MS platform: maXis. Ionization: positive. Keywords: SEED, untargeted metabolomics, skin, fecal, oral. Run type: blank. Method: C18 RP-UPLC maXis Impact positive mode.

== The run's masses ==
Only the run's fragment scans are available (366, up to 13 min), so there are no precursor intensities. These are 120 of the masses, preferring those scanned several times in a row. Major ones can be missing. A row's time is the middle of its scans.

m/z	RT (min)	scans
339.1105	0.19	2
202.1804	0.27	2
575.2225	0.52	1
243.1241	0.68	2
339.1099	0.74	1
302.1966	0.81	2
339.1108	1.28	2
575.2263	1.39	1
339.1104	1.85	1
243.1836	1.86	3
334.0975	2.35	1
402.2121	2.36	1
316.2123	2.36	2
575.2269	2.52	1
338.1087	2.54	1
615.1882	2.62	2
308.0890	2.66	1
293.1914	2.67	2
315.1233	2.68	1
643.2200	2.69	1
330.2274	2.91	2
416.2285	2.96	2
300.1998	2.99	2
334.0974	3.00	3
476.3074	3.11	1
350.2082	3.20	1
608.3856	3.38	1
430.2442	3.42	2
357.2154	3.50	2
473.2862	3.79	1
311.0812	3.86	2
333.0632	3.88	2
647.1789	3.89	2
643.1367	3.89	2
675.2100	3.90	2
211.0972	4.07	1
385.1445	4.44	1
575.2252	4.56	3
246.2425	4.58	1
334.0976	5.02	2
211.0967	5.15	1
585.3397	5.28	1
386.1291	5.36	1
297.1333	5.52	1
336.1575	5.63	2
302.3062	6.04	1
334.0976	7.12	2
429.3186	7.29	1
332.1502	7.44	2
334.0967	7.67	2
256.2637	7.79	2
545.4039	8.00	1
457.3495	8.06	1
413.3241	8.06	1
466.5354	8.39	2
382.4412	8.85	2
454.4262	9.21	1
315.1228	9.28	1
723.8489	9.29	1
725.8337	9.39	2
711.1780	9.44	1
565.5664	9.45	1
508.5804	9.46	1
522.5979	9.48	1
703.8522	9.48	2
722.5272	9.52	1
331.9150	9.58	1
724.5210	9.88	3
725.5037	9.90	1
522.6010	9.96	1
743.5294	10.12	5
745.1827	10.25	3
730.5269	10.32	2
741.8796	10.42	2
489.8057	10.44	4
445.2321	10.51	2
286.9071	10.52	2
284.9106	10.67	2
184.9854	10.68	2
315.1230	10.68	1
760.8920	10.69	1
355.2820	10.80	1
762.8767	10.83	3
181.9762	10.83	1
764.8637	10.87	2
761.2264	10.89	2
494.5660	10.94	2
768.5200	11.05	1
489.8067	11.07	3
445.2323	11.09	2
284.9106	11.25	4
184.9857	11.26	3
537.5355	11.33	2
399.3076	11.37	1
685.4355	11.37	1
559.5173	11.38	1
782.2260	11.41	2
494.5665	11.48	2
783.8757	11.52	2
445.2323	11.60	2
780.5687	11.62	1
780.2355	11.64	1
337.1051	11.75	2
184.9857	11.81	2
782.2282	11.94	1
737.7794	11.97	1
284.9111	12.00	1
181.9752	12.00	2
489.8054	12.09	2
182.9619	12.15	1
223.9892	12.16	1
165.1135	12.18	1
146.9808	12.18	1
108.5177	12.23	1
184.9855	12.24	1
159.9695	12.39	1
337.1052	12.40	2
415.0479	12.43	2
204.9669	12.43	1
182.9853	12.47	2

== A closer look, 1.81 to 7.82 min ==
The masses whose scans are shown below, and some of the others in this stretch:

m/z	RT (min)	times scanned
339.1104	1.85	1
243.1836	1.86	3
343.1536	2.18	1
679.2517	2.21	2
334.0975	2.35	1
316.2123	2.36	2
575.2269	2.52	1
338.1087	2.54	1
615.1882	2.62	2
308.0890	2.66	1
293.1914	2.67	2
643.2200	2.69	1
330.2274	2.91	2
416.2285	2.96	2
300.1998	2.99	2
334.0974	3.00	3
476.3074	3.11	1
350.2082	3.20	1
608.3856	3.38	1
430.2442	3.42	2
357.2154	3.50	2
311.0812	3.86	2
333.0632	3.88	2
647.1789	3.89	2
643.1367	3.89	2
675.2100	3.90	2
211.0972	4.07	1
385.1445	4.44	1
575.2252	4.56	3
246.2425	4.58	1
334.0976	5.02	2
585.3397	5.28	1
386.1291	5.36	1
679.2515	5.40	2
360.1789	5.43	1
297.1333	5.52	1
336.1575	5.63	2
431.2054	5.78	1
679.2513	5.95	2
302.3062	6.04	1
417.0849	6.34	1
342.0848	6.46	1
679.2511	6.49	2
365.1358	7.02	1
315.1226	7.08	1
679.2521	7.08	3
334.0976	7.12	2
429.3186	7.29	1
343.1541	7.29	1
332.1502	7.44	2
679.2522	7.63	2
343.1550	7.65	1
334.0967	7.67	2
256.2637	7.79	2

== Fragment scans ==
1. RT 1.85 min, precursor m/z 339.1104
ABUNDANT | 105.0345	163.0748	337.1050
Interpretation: Likely Diethylene glycol dibenzoate, O=C(OCCOCCOC(=O)c1ccccc1)c1ccccc1 (C18H18O5, [M+Na]+). What was isolated is the M+2 isotope of that ion. Estimated probability 0.72.

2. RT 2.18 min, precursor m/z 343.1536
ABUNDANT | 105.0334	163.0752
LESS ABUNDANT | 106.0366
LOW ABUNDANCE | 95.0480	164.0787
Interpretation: Tentatively Di(propylene glycol) dibenzoate, CC(COCC(C)OC(=O)c1ccccc1)OC(=O)c1ccccc1 (C20H22O5, [M+H]+). Estimated probability 0.61. Class: Benzene and substituted derivatives.
Possible structures for C20H22O5 [M+H]+ (probability):
Di(propylene glycol) dibenzoate, CC(COCC(C)OC(=O)c1ccccc1)OC(=O)c1ccccc1 61%
2-(2-benzoyloxypropoxy)propyl benzoate, CC(COC(=O)c1ccccc1)OCC(C)OC(=O)c1ccccc1 11%
3-(3-benzoyloxypropoxy)propyl benzoate, O=C(OCCCOCCCOC(=O)c1ccccc1)c1ccccc1 10%
2-(1-benzoyloxypropan-2-yloxy)propyl benzoate, CC(COC(=O)c1ccccc1)OC(C)COC(=O)c1ccccc1 9%
none of these 9%
Assigned peaks:
163.0752 C10H11O2+ (loss of C10H12O3)
105.0334 C7H5O+

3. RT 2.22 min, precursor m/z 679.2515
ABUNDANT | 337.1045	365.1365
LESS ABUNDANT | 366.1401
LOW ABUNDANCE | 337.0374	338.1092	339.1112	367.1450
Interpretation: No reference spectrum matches. Ranked ion formulas (unconfirmed): C40H39O10+ 0.17.

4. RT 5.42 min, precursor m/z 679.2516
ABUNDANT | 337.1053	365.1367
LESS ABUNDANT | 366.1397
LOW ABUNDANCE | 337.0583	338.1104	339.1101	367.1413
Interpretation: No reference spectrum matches. Ranked ion formulas (unconfirmed): C40H39O10+ 0.14.

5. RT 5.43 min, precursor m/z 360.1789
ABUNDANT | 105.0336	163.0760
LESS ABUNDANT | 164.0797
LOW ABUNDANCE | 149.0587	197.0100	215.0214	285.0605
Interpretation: Tentatively Di(propylene glycol) dibenzoate, CC(COCC(C)OC(=O)c1ccccc1)OC(=O)c1ccccc1 (C20H22O5, [M+NH4]+). Estimated probability 0.62. Class: Benzene and substituted derivatives.
Possible structures for C20H22O5 [M+NH4]+ (probability):
Di(propylene glycol) dibenzoate, CC(COCC(C)OC(=O)c1ccccc1)OC(=O)c1ccccc1 62%
2-(2-benzoyloxypropoxy)propyl benzoate, CC(COC(=O)c1ccccc1)OCC(C)OC(=O)c1ccccc1 14%
2-(1-benzoyloxypropan-2-yloxy)propyl benzoate, CC(COC(=O)c1ccccc1)OC(C)COC(=O)c1ccccc1 6%
3-(3-benzoyloxypropoxy)propyl benzoate, O=C(OCCCOCCCOC(=O)c1ccccc1)c1ccccc1 4%
none of these 14%
Assigned peaks:
163.0760 C10H11O2+ (loss of C10H15NO3)
149.0587 C9H9O2+
105.0336 C7H5O+

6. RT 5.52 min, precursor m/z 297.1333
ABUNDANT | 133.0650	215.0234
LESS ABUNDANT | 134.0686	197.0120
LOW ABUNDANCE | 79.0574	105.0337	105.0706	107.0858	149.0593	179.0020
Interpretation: Ion C15H21O6+, likely [M+H]+ of C15H20O6; structure open. This scan alone may not settle the call. Estimated probability 0.87.
Assigned peaks:
149.0593 C9H9O2+ (loss of C6H12O4)
133.0650 C9H9O+ (loss of C6H12O5)
107.0858 C8H11+ (loss of C7H10O6)
105.0706 C8H9+ (loss of C7H12O6)
105.0337 C7H5O+ (loss of C8H16O5)

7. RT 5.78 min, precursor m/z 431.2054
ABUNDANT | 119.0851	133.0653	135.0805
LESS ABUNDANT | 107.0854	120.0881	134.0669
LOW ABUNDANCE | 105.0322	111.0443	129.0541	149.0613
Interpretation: Ion formula probably C24H31O7+. Estimated probability 0.58.
Assigned peaks:
149.0613 C9H9O2+
135.0805 C9H11O+
133.0653 C9H9O+
129.0541 C6H9O3+
119.0851 C9H11+
111.0443 C6H7O2+
107.0854 C8H11+
105.0322 C7H5O+

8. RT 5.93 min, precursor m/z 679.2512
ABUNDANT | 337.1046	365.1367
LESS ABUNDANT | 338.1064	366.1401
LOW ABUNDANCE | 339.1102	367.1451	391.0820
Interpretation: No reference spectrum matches. Ranked ion formulas (unconfirmed): C40H39O10+ 0.13.

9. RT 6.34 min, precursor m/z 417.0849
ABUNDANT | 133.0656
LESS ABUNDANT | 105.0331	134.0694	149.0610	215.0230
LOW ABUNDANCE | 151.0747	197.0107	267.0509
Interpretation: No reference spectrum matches. Ranked ion formulas (unconfirmed): C21H18KN2O5+ 0.22.

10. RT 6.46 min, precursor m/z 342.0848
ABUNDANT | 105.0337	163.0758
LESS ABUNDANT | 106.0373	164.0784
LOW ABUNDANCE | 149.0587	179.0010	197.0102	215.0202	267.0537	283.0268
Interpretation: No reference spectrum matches. Ranked ion formulas (unconfirmed): C13H17N3O6P+ 0.28; C14H17ClN3O5+ 0.13.

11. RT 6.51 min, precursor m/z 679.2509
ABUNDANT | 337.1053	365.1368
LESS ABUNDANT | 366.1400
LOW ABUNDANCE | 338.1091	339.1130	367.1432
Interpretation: Ion C38H40NaO10+, likely [2M+Na]+ of C19H20O5; structure open. Another ion of the same compound would help confirm this. Estimated probability 0.75.

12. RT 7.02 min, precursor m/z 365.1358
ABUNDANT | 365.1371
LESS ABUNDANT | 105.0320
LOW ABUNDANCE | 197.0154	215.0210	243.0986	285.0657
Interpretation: Ion formula probably C20H22NaO5+. This scan alone may not settle the call.

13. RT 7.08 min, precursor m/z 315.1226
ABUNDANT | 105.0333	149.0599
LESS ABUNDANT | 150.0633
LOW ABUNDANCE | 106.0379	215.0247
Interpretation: Likely Diethylene glycol dibenzoate, O=C(OCCOCCOC(=O)c1ccccc1)c1ccccc1 or a close isomer (C18H18O5, [M+H]+). Estimated probability 0.89.
Possible structures for C18H18O5 [M+H]+ (probability):
Diethylene glycol dibenzoate, O=C(OCCOCCOC(=O)c1ccccc1)c1ccccc1 42%
none of these 58%
Assigned peaks:
149.0599 C9H9O2+ (loss of C9H10O3)
105.0333 C7H5O+

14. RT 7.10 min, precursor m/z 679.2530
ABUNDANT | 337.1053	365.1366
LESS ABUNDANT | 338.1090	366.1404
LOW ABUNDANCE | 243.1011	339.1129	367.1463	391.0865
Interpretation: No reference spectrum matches. Ranked ion formulas (unconfirmed): C40H39O10+ 0.16.

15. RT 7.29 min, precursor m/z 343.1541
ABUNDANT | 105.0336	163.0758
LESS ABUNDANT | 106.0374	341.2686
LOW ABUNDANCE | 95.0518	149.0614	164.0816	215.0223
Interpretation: Tentatively Di(propylene glycol) dibenzoate, CC(COCC(C)OC(=O)c1ccccc1)OC(=O)c1ccccc1 (C20H22O5, [M+H]+). Estimated probability 0.60. Class: Benzene and substituted derivatives.
Possible structures for C20H22O5 [M+H]+ (probability):
Di(propylene glycol) dibenzoate, CC(COCC(C)OC(=O)c1ccccc1)OC(=O)c1ccccc1 60%
2-(2-benzoyloxypropoxy)propyl benzoate, CC(COC(=O)c1ccccc1)OCC(C)OC(=O)c1ccccc1 11%
3-(3-benzoyloxypropoxy)propyl benzoate, O=C(OCCCOCCCOC(=O)c1ccccc1)c1ccccc1 10%
2-(1-benzoyloxypropan-2-yloxy)propyl benzoate, CC(COC(=O)c1ccccc1)OC(C)COC(=O)c1ccccc1 9%
none of these 10%
Assigned peaks:
163.0758 C10H11O2+ (loss of C10H12O3)
149.0614 C9H9O2+ (loss of C11H14O3)
105.0336 C7H5O+

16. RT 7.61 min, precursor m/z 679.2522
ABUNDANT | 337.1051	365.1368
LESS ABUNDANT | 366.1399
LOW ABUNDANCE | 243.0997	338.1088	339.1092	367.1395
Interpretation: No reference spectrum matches. Ranked ion formulas (unconfirmed): C40H39O10+ 0.16.

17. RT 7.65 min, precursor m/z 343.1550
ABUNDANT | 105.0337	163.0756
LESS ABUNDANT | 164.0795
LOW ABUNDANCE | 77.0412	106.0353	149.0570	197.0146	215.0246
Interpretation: Tentatively Di(propylene glycol) dibenzoate, CC(COCC(C)OC(=O)c1ccccc1)OC(=O)c1ccccc1 (C20H22O5, [M+H]+). Estimated probability 0.60. Class: Benzene and substituted derivatives.
Possible structures for C20H22O5 [M+H]+ (probability):
Di(propylene glycol) dibenzoate, CC(COCC(C)OC(=O)c1ccccc1)OC(=O)c1ccccc1 60%
2-(2-benzoyloxypropoxy)propyl benzoate, CC(COC(=O)c1ccccc1)OCC(C)OC(=O)c1ccccc1 11%
3-(3-benzoyloxypropoxy)propyl benzoate, O=C(OCCCOCCCOC(=O)c1ccccc1)c1ccccc1 10%
2-(1-benzoyloxypropan-2-yloxy)propyl benzoate, CC(COC(=O)c1ccccc1)OC(C)COC(=O)c1ccccc1 9%
none of these 10%
Assigned peaks:
163.0756 C10H11O2+ (loss of C10H12O3)
105.0337 C7H5O+

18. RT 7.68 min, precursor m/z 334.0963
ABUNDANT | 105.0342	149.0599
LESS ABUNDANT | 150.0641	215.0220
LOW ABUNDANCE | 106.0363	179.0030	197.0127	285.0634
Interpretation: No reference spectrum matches. Ranked ion formulas (unconfirmed): C15H17N3O4P+ 0.08.

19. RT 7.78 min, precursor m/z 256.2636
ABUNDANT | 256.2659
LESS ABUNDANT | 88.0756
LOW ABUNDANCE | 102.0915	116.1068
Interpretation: Likely Palmitamide, CCCCCCCCCCCCCCCC(N)=O or a close isomer (C16H33NO, [M+H]+). Estimated probability 0.77. Class: Fatty Acyls.
Assigned peaks:
256.2659 C16H34NO+ precursor
116.1068 C6H14NO+ (loss of C10H20)
102.0915 C5H12NO+ (loss of C11H22)
88.0756 C4H10NO+ (loss of C12H24)

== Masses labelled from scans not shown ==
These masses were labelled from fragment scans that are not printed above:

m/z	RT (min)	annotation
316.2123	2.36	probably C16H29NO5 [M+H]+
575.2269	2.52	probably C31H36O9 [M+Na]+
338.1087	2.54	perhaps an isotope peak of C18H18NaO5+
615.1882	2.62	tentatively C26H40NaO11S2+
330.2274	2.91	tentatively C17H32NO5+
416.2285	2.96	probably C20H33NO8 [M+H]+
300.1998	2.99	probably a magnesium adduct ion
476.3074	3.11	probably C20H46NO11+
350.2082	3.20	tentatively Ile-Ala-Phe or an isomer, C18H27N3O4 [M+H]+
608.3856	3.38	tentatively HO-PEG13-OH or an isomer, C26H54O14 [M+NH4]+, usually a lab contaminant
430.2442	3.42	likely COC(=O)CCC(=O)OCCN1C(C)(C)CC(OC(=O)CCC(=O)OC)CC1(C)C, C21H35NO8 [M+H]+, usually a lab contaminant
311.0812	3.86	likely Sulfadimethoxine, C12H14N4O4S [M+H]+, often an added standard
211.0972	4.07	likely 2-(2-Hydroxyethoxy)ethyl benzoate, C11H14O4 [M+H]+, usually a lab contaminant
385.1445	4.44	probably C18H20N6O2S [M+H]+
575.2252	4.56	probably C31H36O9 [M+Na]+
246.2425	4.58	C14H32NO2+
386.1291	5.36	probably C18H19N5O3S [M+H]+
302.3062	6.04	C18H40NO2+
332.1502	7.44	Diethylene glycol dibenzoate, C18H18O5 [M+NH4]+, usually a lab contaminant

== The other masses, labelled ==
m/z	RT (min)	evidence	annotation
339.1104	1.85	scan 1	perhaps an isotope peak of C18H18NaO5+
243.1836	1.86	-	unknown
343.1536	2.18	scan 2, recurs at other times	tentatively Di(propylene glycol) dibenzoate, C20H22O5 [M+H]+, usually a lab contaminant (perhaps background, or a peak's tail)
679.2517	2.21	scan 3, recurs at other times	unknown (perhaps background, or a peak's tail)
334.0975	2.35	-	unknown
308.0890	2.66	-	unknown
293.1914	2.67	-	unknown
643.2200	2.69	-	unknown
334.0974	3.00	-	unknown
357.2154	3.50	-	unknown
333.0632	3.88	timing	probably [M+Na]+ of the molecule that gives 311.0812 (likely Sulfadimethoxine), often an added standard
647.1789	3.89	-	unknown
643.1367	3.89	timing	probably [2M+Na]+ of the molecule that gives 311.0812 (likely Sulfadimethoxine), often an added standard
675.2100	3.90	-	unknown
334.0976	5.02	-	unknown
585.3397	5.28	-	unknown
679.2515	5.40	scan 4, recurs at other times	unknown (perhaps background, or a peak's tail)
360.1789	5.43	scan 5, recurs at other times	tentatively Di(propylene glycol) dibenzoate, C20H22O5 [M+NH4]+, usually a lab contaminant (perhaps background, or a peak's tail)
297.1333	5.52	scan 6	probably C15H20O6 [M+H]+
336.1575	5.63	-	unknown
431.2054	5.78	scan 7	tentatively C24H31O7+
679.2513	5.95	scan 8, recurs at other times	unknown (perhaps background, or a peak's tail)
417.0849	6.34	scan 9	unknown
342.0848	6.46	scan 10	unknown
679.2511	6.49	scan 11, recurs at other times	probably C19H20O5 [2M+Na]+ (perhaps background, or a peak's tail)
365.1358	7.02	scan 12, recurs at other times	tentatively C20H22NaO5+ (perhaps background, or a peak's tail)
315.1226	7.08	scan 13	likely Diethylene glycol dibenzoate or an isomer, C18H18O5 [M+H]+, usually a lab contaminant
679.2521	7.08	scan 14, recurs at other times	unknown (perhaps background, or a peak's tail)
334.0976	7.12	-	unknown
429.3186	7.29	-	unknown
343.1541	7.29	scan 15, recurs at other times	tentatively Di(propylene glycol) dibenzoate, C20H22O5 [M+H]+, usually a lab contaminant (perhaps background, or a peak's tail)
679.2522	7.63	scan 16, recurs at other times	unknown (perhaps background, or a peak's tail)
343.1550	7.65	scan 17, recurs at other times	tentatively Di(propylene glycol) dibenzoate, C20H22O5 [M+H]+, usually a lab contaminant (perhaps background, or a peak's tail)
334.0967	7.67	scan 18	unknown
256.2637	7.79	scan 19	likely Palmitamide or an isomer, C16H33NO [M+H]+, usually a lab contaminant

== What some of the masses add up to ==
- At 3.86 min, 3 masses probably come from one molecule, likely Sulfadimethoxine (C12H14N4O4S), often an added standard: 311.0812 [M+H]+, 333.0632 [M+Na]+ and 643.1367 [2M+Na]+.